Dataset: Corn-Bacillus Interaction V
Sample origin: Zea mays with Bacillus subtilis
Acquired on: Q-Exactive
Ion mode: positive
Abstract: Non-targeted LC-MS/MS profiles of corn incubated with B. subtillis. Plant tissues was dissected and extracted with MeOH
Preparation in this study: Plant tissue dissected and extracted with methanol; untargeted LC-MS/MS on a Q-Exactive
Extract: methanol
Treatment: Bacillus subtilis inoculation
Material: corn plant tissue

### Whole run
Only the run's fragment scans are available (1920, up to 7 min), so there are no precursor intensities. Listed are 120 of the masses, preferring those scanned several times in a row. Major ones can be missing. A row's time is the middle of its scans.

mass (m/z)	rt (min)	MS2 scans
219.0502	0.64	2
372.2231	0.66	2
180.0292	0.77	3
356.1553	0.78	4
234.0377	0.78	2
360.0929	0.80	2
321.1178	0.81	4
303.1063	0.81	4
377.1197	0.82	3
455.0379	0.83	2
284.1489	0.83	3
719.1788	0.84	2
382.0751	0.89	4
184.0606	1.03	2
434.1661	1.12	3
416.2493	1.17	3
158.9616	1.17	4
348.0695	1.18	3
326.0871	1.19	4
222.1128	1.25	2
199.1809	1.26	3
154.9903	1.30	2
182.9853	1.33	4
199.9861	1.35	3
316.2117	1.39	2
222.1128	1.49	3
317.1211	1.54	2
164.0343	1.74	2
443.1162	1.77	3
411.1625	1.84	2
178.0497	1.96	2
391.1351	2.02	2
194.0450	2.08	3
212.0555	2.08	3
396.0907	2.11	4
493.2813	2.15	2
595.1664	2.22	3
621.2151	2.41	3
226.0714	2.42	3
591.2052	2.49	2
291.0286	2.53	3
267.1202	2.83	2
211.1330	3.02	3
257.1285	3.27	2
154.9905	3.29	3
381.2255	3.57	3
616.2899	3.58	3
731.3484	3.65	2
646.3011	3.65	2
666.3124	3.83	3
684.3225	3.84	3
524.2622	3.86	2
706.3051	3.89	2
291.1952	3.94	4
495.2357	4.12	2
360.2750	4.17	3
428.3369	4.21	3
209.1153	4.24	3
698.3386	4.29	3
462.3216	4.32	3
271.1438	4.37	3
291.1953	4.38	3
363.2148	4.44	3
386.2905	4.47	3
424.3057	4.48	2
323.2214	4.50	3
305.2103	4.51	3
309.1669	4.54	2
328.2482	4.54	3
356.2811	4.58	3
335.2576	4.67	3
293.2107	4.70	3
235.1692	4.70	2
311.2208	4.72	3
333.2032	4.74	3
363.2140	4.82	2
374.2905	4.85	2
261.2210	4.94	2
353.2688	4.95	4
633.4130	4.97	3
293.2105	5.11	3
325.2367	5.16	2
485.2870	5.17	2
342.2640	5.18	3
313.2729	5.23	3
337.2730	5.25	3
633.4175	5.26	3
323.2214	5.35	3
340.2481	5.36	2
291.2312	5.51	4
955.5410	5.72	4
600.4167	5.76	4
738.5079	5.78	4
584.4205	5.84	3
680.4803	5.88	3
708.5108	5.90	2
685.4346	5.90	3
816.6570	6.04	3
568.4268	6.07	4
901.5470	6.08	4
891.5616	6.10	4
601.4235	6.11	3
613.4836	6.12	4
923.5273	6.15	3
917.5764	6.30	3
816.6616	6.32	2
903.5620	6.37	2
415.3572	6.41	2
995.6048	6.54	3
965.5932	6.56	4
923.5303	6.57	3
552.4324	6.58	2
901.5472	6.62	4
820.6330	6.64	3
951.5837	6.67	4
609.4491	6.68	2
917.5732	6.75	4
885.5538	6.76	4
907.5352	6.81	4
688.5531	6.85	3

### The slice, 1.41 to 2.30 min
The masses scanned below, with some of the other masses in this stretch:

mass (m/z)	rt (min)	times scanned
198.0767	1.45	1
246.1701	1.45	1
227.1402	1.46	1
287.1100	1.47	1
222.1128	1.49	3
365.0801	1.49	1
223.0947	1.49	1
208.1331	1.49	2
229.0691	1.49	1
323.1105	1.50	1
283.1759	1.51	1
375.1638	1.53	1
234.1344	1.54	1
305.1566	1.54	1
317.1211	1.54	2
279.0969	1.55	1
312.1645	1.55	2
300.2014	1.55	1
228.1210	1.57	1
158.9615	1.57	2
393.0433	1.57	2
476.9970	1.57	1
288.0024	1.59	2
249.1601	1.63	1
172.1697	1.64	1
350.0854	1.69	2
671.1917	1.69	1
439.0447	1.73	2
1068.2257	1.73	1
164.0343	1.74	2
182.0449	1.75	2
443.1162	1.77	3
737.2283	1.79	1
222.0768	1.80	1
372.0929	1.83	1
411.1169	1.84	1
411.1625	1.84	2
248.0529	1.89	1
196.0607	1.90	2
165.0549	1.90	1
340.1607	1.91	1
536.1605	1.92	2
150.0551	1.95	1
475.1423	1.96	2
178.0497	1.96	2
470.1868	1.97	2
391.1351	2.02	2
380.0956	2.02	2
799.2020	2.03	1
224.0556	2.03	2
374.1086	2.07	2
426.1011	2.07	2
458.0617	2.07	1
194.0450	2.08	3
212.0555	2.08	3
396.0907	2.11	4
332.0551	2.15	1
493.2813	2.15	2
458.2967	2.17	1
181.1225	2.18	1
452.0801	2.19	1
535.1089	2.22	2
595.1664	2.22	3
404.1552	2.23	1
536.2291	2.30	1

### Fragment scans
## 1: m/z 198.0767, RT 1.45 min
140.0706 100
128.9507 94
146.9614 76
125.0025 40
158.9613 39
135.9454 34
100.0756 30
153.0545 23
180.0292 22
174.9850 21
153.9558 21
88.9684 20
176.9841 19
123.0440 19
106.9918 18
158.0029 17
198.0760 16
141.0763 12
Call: Tentative composition C9H12NO4+. This scan alone may not settle the call. Some main peaks are unassigned, so the spectrum may be mixed.

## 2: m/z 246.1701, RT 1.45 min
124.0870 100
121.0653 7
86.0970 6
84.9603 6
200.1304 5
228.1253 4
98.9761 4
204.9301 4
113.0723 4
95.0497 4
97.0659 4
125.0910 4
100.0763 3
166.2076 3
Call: Tentative composition C12H24NO4+. This spectrum alone may not be enough to confirm it.

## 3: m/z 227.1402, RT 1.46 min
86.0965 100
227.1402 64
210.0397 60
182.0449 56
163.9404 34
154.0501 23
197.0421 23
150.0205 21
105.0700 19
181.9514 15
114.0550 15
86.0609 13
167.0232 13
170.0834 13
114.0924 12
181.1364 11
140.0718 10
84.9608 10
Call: Likely formula C11H18N2O3 ([M+H]+, ion C11H19N2O3+).

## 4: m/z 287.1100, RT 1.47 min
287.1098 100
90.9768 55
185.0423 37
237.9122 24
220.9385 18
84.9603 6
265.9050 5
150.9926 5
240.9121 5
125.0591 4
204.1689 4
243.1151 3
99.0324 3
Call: Tentative composition C11H20NaO7+. This scan alone may not settle the call.

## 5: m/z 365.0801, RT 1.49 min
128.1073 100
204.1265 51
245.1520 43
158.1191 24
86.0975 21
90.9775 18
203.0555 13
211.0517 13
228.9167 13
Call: Low-mass fragments fit 128.1073 C7H14NO+, 86.0975 C5H12N+.

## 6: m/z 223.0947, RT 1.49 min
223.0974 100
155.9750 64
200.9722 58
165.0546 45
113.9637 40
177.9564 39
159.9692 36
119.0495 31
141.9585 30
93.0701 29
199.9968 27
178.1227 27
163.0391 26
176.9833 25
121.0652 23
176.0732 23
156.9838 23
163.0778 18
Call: Low-mass fragments fit 93.0701 C7H9+.

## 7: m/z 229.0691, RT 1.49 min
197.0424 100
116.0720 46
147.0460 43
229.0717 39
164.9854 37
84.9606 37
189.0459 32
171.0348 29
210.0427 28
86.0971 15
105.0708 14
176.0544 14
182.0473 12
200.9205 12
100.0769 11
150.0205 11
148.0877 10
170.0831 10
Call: Neutral losses: CH4O to 197.0424. Low-mass fragments fit 105.0708 C8H9+.

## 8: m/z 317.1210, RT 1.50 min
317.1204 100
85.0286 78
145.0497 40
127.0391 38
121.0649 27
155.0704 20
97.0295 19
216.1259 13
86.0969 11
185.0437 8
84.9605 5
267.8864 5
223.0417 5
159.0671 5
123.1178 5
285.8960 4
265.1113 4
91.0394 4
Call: Low-mass fragments fit 123.1178 C9H15+, 91.0394 C3H7O3+, 86.0969 C5H12N+, 85.0286 C4H5O2+.

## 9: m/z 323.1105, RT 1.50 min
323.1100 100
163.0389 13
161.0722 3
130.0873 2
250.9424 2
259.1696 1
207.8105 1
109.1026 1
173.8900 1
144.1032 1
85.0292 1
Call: Low-mass fragments fit 130.0873 C6H12NO2+, 85.0292 C4H5O2+.

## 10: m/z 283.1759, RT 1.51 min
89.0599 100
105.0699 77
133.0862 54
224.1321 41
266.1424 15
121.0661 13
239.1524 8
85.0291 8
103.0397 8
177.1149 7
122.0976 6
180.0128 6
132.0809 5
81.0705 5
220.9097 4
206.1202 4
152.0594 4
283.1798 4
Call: Likely Hexaethylene glycol, OCCOCCOCCOCCOCCOCCO (C12H26O7, [M+H]+). Confidence 0.80. Class: Organooxygen compounds.
Annotated peaks:
81.0705 = C6H9+
85.0291 = C4H5O2+
89.0599 = C4H9O2+
103.0397 = C4H7O3+
105.0699 = C8H9+
133.0862 = C6H13O3+
Possible structures for C12H26O7 [M+H]+ (probability):
Hexaethylene glycol, OCCOCCOCCOCCOCCOCCO, p=0.80
other, p=0.20

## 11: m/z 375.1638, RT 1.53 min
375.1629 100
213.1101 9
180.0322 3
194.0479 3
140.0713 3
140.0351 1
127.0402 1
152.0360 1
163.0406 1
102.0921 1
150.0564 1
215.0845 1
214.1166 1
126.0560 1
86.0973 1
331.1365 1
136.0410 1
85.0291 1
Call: Neutral losses: C6H10O5 to 213.1101. Low-mass fragments fit 140.0713 C7H10NO2+, 140.0351 C6H6NO3+, 102.0921 C5H12NO+, 86.0973 C5H12N+, 85.0291 C4H5O2+.

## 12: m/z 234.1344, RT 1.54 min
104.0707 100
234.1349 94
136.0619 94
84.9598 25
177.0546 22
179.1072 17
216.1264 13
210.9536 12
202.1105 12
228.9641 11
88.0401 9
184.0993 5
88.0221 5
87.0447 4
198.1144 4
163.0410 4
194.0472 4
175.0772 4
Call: Likely formula C10H19NO5 ([M+H]+, ion C10H20NO5+).

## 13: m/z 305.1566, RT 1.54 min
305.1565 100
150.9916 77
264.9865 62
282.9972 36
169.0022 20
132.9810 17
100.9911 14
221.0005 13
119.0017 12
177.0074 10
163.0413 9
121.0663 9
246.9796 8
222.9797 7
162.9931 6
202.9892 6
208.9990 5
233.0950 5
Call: Elutes with scan 10, and together they fit one molecule, C12H26O7, as [M+H]+ there and [M+Na]+ here. So this ion is probably C12H26NaO7+.

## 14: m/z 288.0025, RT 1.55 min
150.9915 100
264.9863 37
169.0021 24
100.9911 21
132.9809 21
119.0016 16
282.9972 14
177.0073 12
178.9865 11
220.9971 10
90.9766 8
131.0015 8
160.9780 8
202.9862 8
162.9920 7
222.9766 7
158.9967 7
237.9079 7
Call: Probably not a sample metabolite as such: calcium adduct ion, CaC9H9N2O5Na+. Confidence 0.73.

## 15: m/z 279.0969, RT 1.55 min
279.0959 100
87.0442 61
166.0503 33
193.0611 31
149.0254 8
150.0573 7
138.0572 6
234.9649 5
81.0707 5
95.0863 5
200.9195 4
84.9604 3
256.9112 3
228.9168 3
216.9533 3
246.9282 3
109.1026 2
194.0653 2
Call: Ranked ion formulas (unconfirmed): C13H15N2O5+ 0.63. If right, neutral C13H14N2O5, [M+H]+. If C13H15N2O5+: fragment formulas: 193.0611 C9H9N2O3+, 166.0503 C8H8NO3+, 95.0863 C7H11+, 87.0442 C4H7O2+, 81.0707 C6H9+.

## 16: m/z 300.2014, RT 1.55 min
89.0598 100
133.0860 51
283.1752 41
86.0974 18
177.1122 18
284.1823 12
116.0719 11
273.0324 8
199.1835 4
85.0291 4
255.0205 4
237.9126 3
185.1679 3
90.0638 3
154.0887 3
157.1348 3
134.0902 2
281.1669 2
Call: Elutes with scan 10, and the two masses fit one molecule, C12H26O7, as [M+H]+ there and [M+NH4]+ here. Likely Hexaethylene glycol, OCCOCCOCCOCCOCCOCCO (C12H26O7, [M+NH4]+). Confidence 0.90. Class: Organooxygen compounds.
Annotated peaks:
89.0598 = C4H9O2+
133.0860 = C6H13O3+
283.1752 = C12H27O7+
Possible structures for C12H26O7 [M+NH4]+ (probability):
Hexaethylene glycol, OCCOCCOCCOCCOCCOCCO, p=0.90
other, p=0.10

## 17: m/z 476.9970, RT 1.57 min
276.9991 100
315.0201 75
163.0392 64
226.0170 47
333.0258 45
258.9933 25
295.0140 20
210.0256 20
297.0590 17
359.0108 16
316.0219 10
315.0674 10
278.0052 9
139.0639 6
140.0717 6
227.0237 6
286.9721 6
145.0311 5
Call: [M+Na]+ of C18H15ClN2O6S2; best candidate, uncertain: Sitaxsentan, Cc1cc2c(cc1CC(=O)c1sccc1S(=O)(=O)Nc1onc(C)c1Cl)OCO2. Confidence 0.55.
Annotated peaks:
140.0717 = C7H10NO2+
145.0311 = C6H9O2S+
163.0392 = C9H7O3+
226.0170 = C9H8NO4S+
297.0590 = C17H13O3S+
315.0674 = C17H15O4S+
Possible structures for C18H15ClN2O6S2 [M+Na]+ (probability):
Sitaxsentan, Cc1cc2c(cc1CC(=O)c1sccc1S(=O)(=O)Nc1onc(C)c1Cl)OCO2, p=0.55
other, p=0.45

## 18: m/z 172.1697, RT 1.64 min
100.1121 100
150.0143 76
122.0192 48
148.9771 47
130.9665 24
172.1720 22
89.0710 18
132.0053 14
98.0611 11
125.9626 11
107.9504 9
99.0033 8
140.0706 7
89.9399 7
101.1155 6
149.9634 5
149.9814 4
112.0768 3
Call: Likely formula C10H21NO ([M+H]+, ion C10H22NO+). Some main peaks are unassigned, so the spectrum may be mixed.

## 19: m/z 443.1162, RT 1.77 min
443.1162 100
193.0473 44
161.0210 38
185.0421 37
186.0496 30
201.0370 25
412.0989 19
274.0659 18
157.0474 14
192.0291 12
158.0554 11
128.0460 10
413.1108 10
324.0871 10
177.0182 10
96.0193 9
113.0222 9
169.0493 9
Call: Likely formula C17H24O12 ([M+Na]+, ion C17H24NaO12+). Confidence 0.81.
Annotated peaks:
157.0474 = C5H10NaO4+
161.0210 = C7H6NaO3+
169.0493 = C8H9O4+
177.0182 = C9H5O4+
185.0421 = C6H10NaO5+
193.0473 = C8H10NaO4+
201.0370 = C6H10NaO6+
412.0989 = C16H21NaO11+•
443.1162 = C17H24NaO12+ (precursor)

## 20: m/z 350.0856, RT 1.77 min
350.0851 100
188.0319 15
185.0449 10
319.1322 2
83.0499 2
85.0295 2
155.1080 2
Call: Tentative composition C14H17NNaO8+. This scan alone may not settle the call. Confidence 0.75.
Annotated peaks:
83.0499 = C5H7O+
85.0295 = C4H5O2+
185.0449 = C8H9O5+
188.0319 = C8H7NNaO3+
350.0851 = C14H17NNaO8+ (precursor)

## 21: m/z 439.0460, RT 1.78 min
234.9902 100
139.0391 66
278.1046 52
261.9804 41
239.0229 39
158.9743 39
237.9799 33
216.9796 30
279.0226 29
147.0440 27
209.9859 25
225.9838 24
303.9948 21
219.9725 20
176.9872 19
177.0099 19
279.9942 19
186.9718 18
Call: Reads as inorganic or metal-containing ion. Confidence 0.80.

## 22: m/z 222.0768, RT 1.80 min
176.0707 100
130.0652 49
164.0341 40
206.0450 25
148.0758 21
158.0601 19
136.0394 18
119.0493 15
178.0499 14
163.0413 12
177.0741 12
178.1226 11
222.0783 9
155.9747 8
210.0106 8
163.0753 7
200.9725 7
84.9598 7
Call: Likely formula C11H11NO4 ([M+H]+, ion C11H12NO4+). Confidence 0.99.
Annotated peaks:
119.0493 = C8H7O+
130.0652 = C9H8N+
136.0394 = C7H6NO2+
148.0758 = C9H10NO+
158.0601 = C10H8NO+
163.0753 = C10H11O2+
164.0341 = C8H6NO3+
176.0707 = C10H10NO2+
178.0499 = C9H8NO3+
206.0450 = C10H8NO4+
222.0783 = C11H12NO4+ (precursor)

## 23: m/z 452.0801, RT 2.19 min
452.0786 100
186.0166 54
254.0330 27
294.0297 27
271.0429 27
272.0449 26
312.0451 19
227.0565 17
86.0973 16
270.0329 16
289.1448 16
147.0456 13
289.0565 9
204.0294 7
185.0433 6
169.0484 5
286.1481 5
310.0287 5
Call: Likely formula C17H19NO12 ([M+Na]+, ion C17H19NNaO12+). Another ion of the same compound would help confirm this. Confidence 0.92.
Annotated peaks:
86.0973 = C5H12N+
169.0484 = C8H9O4+
185.0433 = C8H9O5+
186.0166 = C8H5NNaO3+
204.0294 = C10H6NO4+
227.0565 = C10H11O6+
270.0329 = C9H11NaO8+•
271.0429 = C9H12NaO8+
289.0565 = C11H13O9+
312.0451 = C11H13NaO9+•
452.0786 = C17H19NNaO12+ (precursor)

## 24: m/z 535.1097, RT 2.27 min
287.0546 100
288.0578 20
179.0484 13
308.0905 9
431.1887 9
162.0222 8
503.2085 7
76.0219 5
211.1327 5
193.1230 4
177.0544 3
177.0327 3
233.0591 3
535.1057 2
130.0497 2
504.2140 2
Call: Composition C24H23O14+; not identified further. Confidence 1.00. Class: Flavonoids.
Annotated peaks:
179.0484 = C13H7O+
287.0546 = C15H11O6+
535.1057 = C24H23O14+ (precursor)

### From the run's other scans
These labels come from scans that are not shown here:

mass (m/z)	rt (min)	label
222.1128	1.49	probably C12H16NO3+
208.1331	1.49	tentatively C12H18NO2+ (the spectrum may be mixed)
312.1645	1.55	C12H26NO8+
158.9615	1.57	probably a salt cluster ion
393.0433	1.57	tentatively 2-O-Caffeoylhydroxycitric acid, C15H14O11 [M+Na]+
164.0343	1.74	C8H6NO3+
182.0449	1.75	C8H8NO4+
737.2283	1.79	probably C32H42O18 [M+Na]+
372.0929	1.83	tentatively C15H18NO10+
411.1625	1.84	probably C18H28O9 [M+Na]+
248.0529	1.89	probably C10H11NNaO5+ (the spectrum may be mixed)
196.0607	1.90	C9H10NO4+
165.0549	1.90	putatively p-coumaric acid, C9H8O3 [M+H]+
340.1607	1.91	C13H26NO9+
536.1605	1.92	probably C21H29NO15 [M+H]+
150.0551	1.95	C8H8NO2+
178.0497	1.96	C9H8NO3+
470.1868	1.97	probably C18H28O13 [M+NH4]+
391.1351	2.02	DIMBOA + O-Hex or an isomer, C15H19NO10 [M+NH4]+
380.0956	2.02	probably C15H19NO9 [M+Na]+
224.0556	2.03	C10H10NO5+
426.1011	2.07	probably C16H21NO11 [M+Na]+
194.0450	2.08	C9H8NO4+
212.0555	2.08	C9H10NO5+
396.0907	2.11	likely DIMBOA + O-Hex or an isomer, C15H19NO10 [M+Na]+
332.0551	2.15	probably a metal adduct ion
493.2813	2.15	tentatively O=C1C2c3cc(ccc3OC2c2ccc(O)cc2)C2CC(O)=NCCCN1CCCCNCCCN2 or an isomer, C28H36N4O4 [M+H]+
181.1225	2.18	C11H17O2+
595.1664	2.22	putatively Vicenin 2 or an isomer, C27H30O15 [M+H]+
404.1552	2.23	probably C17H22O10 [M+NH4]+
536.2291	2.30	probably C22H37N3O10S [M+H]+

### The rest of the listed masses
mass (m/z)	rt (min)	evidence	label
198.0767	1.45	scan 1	tentatively C9H12NO4+ (the spectrum may be mixed)
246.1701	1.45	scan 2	tentatively C12H24NO4+
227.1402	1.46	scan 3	probably C11H18N2O3 [M+H]+
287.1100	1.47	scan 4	tentatively C11H20NaO7+
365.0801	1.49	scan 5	unknown
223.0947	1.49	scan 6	unknown
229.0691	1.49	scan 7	unknown
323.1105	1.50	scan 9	unknown
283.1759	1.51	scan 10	likely Hexaethylene glycol, C12H26O7 [M+H]+, usually a lab contaminant
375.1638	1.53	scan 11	unknown
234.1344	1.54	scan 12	probably C10H19NO5 [M+H]+
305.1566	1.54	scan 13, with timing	probably [M+Na]+ of the molecule that gives 283.1759 (likely Hexaethylene glycol), usually a lab contaminant
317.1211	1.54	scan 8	unknown
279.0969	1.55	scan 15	unknown
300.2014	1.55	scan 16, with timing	probably [M+NH4]+ of the molecule that gives 283.1759 (likely Hexaethylene glycol), usually a lab contaminant
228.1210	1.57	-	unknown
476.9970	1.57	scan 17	tentatively Sitaxsentan, C18H15ClN2O6S2 [M+Na]+
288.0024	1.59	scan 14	probably a calcium adduct ion
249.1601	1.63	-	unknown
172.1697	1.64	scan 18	probably C10H21NO [M+H]+ (the spectrum may be mixed)
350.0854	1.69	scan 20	tentatively C14H17NNaO8+
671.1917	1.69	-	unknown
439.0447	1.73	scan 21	probably an inorganic or metal-containing ion
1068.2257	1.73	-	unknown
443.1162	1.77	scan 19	probably C17H24O12 [M+Na]+
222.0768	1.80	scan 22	probably C11H11NO4 [M+H]+
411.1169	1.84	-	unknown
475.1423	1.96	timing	probably [M+Na]+ of the molecule that gives 470.1868 (C18H28O13)
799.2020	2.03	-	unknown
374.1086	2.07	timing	probably [M+H]+ of the molecule that gives 391.1351 (DIMBOA + O-Hex or an isomer)
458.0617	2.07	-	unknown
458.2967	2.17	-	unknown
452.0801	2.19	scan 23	probably C17H19NO12 [M+Na]+
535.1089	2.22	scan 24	C24H23O14+

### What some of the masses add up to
- At 1.51 min, 3 masses probably come from one molecule, likely Hexaethylene glycol (C12H26O7), usually a lab contaminant: 283.1759 [M+H]+, 305.1566 [M+Na]+ and 300.2014 [M+NH4]+.
- At 1.97 min, 2 masses probably come from one molecule, C18H28O13: 470.1868 [M+NH4]+ and 475.1423 [M+Na]+.
- At 2.02 min, 2 masses probably come from one molecule, DIMBOA + O-Hex or an isomer (C15H19NO10): 391.1351 [M+NH4]+ and 374.1086 [M+H]+.